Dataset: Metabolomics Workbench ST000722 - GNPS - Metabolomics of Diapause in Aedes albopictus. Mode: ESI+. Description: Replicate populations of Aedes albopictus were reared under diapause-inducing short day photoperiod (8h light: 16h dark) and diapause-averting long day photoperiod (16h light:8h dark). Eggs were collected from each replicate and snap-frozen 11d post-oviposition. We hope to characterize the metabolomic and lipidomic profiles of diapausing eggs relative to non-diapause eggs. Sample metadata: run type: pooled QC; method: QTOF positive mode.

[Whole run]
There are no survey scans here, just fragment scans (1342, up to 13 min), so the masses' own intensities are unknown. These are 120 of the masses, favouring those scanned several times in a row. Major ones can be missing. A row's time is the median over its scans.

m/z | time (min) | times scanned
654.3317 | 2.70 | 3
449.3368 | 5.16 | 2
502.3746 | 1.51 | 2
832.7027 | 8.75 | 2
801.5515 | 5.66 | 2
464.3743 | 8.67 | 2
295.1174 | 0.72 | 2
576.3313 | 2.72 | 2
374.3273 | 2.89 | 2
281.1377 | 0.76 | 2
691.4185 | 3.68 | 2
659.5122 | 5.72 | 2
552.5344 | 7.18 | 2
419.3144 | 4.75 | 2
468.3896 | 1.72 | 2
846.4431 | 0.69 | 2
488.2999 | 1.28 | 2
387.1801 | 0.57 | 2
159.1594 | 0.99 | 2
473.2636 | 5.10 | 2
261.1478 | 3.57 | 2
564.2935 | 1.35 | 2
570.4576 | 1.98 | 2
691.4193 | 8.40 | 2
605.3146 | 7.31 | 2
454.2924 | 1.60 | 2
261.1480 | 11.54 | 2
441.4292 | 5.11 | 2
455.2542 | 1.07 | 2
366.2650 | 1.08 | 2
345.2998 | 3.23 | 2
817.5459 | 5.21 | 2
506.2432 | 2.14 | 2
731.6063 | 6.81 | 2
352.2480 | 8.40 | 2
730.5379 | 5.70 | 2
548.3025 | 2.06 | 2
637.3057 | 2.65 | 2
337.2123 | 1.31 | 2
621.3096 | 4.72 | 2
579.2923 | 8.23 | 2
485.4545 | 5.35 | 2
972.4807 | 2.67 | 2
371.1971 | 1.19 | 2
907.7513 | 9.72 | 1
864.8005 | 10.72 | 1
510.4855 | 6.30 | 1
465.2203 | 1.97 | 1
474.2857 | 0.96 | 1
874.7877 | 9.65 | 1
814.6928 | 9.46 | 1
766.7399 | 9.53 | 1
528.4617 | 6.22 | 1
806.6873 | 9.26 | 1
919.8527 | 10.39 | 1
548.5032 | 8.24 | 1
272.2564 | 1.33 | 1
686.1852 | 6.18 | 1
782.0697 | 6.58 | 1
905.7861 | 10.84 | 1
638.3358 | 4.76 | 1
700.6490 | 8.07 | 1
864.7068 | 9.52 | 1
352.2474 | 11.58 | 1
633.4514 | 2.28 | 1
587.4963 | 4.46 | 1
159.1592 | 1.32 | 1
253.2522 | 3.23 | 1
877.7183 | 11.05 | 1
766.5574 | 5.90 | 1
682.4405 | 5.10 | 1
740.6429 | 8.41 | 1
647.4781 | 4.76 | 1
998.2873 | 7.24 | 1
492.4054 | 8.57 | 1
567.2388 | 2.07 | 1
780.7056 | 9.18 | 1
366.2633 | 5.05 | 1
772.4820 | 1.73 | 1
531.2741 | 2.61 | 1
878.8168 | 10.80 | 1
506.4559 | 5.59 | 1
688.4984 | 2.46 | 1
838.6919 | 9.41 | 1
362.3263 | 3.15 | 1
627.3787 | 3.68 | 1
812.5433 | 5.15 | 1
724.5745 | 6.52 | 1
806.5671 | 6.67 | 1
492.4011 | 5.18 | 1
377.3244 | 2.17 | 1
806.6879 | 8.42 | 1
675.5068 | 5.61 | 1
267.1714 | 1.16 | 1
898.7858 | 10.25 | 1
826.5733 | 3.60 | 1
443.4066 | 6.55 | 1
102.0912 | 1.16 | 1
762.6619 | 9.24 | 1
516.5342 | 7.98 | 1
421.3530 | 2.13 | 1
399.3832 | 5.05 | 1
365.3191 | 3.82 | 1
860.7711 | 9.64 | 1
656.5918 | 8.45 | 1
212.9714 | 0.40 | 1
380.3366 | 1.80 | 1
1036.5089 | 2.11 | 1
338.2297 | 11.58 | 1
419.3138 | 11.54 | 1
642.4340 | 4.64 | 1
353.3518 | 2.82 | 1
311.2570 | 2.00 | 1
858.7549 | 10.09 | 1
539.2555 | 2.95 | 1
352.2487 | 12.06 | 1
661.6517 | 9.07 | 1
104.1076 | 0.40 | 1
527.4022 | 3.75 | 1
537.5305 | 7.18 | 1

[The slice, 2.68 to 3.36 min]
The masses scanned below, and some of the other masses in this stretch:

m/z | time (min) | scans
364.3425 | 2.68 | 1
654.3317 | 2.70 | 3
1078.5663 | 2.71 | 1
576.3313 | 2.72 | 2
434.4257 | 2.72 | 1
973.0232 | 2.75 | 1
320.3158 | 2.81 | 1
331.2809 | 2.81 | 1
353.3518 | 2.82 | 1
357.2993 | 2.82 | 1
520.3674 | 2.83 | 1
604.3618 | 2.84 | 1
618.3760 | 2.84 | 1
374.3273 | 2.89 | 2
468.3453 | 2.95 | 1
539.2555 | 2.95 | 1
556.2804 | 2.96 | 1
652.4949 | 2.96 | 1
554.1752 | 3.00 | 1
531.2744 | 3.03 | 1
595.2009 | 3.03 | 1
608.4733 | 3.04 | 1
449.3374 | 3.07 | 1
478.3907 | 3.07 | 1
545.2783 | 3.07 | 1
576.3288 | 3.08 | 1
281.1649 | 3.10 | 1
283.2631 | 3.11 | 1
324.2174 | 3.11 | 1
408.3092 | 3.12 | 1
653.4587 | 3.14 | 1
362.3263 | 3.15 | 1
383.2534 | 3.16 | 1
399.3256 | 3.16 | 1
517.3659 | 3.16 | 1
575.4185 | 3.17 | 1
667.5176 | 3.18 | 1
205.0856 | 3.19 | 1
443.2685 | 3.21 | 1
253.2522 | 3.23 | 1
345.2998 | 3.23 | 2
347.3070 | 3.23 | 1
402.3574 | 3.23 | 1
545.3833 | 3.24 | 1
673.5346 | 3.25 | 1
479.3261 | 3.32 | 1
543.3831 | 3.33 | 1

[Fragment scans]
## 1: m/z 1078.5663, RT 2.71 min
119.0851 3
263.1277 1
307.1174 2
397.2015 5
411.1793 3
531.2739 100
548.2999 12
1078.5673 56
Best ion formula, uncertain: C66H80NO12+. Another ion of the same compound would help confirm this. Much of the strong signal is not assigned to this ion.

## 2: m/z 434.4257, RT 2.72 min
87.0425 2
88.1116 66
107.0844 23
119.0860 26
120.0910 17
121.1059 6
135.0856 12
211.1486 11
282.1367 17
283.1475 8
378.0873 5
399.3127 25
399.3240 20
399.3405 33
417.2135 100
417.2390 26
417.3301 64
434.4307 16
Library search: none. No formula scored well. Small ions: 119.0860 C9H11+, 88.1116 C5H14N+.

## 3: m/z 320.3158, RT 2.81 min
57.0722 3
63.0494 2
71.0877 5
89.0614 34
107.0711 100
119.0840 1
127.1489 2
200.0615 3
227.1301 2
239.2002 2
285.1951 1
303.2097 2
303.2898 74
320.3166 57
[M+NH4]+ of C18H38O3; a weak lead is 2-(2-tetradecoxyethoxy)ethanol, CCCCCCCCCCCCCCOCCOCCO or something close to it. Estimated probability 0.62.
Peak formulas, by exact mass:
- 107.0711: C4H11O3+
- 303.2898: C18H39O3+
- 320.3166: C18H42NO3+ (precursor)

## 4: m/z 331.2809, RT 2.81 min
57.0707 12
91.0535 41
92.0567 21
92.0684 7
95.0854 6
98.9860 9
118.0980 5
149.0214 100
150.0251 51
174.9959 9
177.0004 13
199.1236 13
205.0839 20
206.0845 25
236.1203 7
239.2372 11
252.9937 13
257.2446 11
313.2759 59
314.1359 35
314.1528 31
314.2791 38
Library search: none. No formula scored well. Small ions: 118.0980 C4H12N3O+, 95.0854 C7H11+, 91.0535 C7H7+, 57.0707 C4H9+. Possible markers: 91.0535 (benzyl or tropylium).

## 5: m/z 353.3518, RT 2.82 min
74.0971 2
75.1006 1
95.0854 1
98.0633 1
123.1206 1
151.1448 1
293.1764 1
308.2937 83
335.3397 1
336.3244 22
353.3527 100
Composition C22H45N2O+; not identified further. Estimated probability 1.00.
Peak formulas, by exact mass:
- 308.2937: C20H38NO+
- 336.3244: C22H42NO+
- 353.3527: C22H45N2O+ (precursor)

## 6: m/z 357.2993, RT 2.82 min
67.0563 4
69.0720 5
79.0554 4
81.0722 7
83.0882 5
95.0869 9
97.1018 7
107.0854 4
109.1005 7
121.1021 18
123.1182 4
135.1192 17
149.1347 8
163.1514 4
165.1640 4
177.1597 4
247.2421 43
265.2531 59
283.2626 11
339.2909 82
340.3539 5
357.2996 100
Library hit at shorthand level: MG 18:1 | C21H40O4 | [M+H]+.
Peak formulas, by exact mass:
- 97.1018: C7H13+
- 107.0854: C8H11+
- 109.1005: C8H13+
- 121.1021: C9H13+
- 165.1640: C12H21+
- 247.2421: C18H31+
- 265.2531: C18H33O+
- 283.2626: C18H35O2+
- 339.2909: C21H39O3+
- 357.2996: C21H41O4+ (precursor)

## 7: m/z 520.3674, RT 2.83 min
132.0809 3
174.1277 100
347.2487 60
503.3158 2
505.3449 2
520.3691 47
Composition C36H46N3+; not identified further. Estimated probability 0.98.
Peak formulas, by exact mass:
- 174.1277: C12H16N+
- 347.2487: C24H31N2+
- 520.3691: C36H46N3+ (precursor)

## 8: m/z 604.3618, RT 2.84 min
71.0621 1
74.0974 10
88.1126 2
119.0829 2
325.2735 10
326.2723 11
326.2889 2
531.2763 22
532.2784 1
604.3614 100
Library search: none. No formula scored well. Small ions: 88.1126 C5H14N+, 74.0974 C4H12N+.

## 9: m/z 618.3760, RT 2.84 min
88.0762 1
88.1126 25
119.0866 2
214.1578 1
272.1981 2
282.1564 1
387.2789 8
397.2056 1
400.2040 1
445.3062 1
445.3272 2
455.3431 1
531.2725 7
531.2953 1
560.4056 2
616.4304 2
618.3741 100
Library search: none. No formula scored well. Small ions: 88.1126 C5H14N+, 88.0762 C4H10NO+.

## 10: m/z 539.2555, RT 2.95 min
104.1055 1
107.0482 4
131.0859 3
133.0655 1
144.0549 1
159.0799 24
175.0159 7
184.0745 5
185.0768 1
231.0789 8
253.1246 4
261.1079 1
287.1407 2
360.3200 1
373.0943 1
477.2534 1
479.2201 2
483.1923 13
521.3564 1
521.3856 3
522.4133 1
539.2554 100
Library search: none. No formula scored well. Precursor loses C4H8 to 483.1923. Small ions: 131.0859 C10H11+.

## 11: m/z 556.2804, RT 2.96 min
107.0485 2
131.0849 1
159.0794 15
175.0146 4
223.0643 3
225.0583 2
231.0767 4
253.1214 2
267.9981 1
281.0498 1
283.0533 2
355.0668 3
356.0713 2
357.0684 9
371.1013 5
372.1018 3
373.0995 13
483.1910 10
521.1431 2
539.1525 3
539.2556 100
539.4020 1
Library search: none. Ranked ion formulas (unconfirmed): C30H39FN3O6+, score 0.15. Precursor loses NH3 to 539.2556.

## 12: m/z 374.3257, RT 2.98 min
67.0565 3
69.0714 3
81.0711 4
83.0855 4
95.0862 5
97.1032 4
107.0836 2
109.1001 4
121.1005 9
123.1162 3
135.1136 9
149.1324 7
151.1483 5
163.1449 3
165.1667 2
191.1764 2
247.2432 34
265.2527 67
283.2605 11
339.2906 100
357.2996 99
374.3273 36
Comes out with scan 6, and together they fit one molecule, C21H40O4, as [M+H]+ there and [M+NH4]+ here. Lipid MG 18:1 (C21H40O4, [M+NH4]+); chains and positions are not fixed. Estimated probability 0.91.
Peak formulas, by exact mass:
- 95.0862: C7H11+
- 121.1005: C9H13+
- 149.1324: C11H17+
- 151.1483: C11H19+
- 247.2432: C18H31+
- 265.2527: C18H33O+
- 339.2906: C21H39O3+
- 357.2996: C21H41O4+
- 374.3273: C21H44NO4+ (precursor)

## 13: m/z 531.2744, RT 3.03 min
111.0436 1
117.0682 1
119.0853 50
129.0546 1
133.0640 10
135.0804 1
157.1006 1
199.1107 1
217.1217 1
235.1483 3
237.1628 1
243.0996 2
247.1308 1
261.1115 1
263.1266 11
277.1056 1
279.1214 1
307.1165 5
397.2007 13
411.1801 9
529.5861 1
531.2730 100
Best ion formula, uncertain: C33H39O6+. Another ion of the same compound would help confirm this. Estimated probability 0.78.
Peak formulas, by exact mass:
- 119.0853: C9H11+
- 133.0640: C9H9O+
- 235.1483: C18H19+
- 263.1266: C15H19O4+
- 307.1165: C16H19O6+
- 397.2007: C24H29O5+
- 411.1801: C24H27O6+
- 531.2730: C33H39O6+ (precursor)

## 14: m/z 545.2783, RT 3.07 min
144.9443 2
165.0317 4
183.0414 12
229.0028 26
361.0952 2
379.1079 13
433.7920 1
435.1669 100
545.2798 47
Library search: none. Ranked ion formulas (unconfirmed): C32H43NaO4P+, score 0.09.

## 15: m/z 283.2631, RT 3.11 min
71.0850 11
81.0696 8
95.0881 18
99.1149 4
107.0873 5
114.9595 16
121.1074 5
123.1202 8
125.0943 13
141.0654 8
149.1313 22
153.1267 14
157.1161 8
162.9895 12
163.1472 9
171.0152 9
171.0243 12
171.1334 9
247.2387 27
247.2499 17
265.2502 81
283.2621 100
C18H35O2+; most likely C18H34O2 as [M+H]+. No structure assigned.

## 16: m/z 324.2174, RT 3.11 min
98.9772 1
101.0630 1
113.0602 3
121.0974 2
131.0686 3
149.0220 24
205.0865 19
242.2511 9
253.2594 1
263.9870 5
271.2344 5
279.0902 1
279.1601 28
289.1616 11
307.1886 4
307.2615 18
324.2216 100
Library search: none. No formula scored well. Precursor loses C2H7N to 279.1601. Small ions: 113.0602 C6H9O2+.

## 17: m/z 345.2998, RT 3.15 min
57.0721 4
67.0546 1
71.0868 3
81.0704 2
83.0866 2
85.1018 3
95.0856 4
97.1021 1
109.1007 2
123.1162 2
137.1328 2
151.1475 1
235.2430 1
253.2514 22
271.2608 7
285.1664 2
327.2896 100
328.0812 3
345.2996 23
Composition C20H41O4+; not identified further. Estimated probability 1.00.
Peak formulas, by exact mass:
- 253.2514: C17H33O+
- 327.2896: C20H39O3+
- 345.2996: C20H41O4+ (precursor)

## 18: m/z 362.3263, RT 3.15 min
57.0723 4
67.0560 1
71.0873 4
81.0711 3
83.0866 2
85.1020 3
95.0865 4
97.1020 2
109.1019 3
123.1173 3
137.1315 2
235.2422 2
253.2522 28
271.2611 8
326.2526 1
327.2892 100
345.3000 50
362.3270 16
Probably MG 17:0, C20H40O4, as [M+NH4]+. Estimated probability 0.83.
Peak formulas, by exact mass:
- 95.0865: C7H11+
- 253.2522: C17H33O+
- 327.2892: C20H39O3+
- 345.3000: C20H41O4+
- 362.3270: C20H44NO4+ (precursor)

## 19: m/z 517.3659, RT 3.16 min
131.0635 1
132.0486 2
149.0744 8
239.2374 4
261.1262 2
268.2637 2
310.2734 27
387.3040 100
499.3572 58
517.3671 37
C27H53N2O5S+; most likely C27H52N2O5S as [M+H]+. No structure assigned. Estimated probability 0.95.
Ranked candidates for C27H52N2O5S [M+H]+:
- CCCCCCCCCCCCCCCC(=O)SCCNC(=O)CCNC(=O)C(O)C(C)(C)CO (in silico) 17%
- none of these 83%
Peak formulas, by exact mass:
- 149.0744: C5H13N2OS+
- 239.2374: C16H31O+
- 310.2734: C19H36NO2+
- 387.3040: C21H43N2O2S+
- 499.3572: C27H51N2O4S+
- 517.3671: C27H53N2O5S+ (precursor)

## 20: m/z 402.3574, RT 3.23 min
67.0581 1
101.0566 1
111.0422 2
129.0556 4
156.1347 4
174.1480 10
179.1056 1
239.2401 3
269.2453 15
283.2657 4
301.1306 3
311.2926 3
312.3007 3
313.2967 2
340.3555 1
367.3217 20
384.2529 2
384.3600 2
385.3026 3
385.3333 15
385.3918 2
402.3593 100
Best ion formula, uncertain: C23H48NO4+. Estimated probability 0.79.
Peak formulas, by exact mass:
- 174.1480: C9H20NO2+
- 179.1056: C11H15O2+
- 311.2926: C20H39O2+
- 340.3555: C22H46NO+
- 367.3217: C23H43O3+
- 385.3333: C23H45O4+
- 402.3593: C23H48NO4+ (precursor)

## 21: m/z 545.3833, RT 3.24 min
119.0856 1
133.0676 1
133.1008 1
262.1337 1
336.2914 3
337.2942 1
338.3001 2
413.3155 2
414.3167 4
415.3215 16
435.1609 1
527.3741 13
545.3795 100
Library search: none. Ranked ion formulas (unconfirmed): C34H49N4O2+, score 0.11. Precursor loses H2O to 527.3741. Small ions: 119.0856 C9H11+.

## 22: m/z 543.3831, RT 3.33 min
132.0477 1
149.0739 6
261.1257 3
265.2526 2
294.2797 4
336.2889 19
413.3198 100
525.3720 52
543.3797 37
C29H55N2O5S+; most likely C29H54N2O5S as [M+H]+. No structure assigned. Estimated probability 0.95. Likely class: Fatty Acyls.
Ranked candidates for C29H54N2O5S [M+H]+:
- CCCCCCCCC=CCCCCCCCC(=O)SCCNC(=O)CCNC(=O)C(O)C(C)(C)CO (in silico) 17%
- none of these 83%
Peak formulas, by exact mass:
- 149.0739: C5H13N2OS+
- 294.2797: C19H36NO+
- 336.2889: C21H38NO2+
- 413.3198: C23H45N2O2S+
- 525.3720: C29H53N2O4S+
- 543.3797: C29H55N2O5S+ (precursor)

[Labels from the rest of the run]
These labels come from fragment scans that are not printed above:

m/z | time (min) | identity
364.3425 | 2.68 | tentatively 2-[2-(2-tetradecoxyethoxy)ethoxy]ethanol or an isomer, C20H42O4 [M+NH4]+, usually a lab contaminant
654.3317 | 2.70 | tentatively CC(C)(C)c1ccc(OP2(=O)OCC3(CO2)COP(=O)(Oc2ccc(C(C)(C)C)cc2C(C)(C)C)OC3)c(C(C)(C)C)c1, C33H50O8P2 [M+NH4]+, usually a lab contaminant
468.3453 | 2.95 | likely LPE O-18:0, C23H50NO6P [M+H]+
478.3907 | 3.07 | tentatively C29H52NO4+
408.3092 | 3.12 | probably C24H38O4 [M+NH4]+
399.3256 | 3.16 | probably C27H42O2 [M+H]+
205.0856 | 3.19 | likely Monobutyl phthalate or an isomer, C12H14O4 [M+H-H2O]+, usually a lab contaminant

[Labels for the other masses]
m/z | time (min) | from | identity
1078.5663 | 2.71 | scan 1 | tentatively C66H80NO12+ (the spectrum may be mixed)
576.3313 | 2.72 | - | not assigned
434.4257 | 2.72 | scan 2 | not assigned
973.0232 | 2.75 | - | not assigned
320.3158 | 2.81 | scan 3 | tentatively 2-(2-tetradecoxyethoxy)ethanol or an isomer, C18H38O3 [M+NH4]+, usually a lab contaminant
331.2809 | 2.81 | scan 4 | not assigned
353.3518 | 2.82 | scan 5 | C22H45N2O+
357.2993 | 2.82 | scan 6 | putatively MG 18:1, C21H40O4 [M+H]+
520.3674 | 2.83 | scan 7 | C36H46N3+
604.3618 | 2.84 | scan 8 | not assigned
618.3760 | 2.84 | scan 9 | not assigned
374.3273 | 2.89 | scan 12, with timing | probably [M+NH4]+ of the molecule that gives 357.2993 (putatively MG 18:1)
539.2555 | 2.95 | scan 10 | not assigned
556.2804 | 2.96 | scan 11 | not assigned
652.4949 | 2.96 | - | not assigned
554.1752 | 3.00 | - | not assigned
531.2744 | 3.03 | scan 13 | tentatively C33H39O6+
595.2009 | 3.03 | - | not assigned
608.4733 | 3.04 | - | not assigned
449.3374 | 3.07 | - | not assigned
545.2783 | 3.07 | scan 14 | not assigned
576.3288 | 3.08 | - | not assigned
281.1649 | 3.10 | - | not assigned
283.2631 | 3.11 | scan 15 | probably C18H34O2 [M+H]+
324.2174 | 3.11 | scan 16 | not assigned
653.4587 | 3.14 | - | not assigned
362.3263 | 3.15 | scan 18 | likely MG 17:0, C20H40O4 [M+NH4]+
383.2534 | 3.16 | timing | probably [M+K]+ of the molecule that gives 362.3263 (likely MG 17:0)
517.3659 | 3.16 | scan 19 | probably C27H52N2O5S [M+H]+
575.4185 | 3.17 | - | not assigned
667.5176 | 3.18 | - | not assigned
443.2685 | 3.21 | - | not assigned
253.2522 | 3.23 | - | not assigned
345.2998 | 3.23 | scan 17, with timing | probably [M+H]+ of the molecule that gives 362.3263 (likely MG 17:0)
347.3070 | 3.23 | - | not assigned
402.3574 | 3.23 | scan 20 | tentatively C23H48NO4+
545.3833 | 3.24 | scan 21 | not assigned
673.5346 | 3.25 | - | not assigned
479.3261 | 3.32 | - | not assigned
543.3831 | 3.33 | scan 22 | probably C29H54N2O5S [M+H]+

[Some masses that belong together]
- At 2.82 min, 2 masses probably come from one molecule, putatively MG 18:1 (C21H40O4): 357.2993 [M+H]+ and 374.3273 [M+NH4]+.
- At 3.15 min, 3 masses probably come from one molecule, likely MG 17:0 (C20H40O4): 362.3263 [M+NH4]+, 345.2998 [M+H]+ and 383.2534 [M+K]+.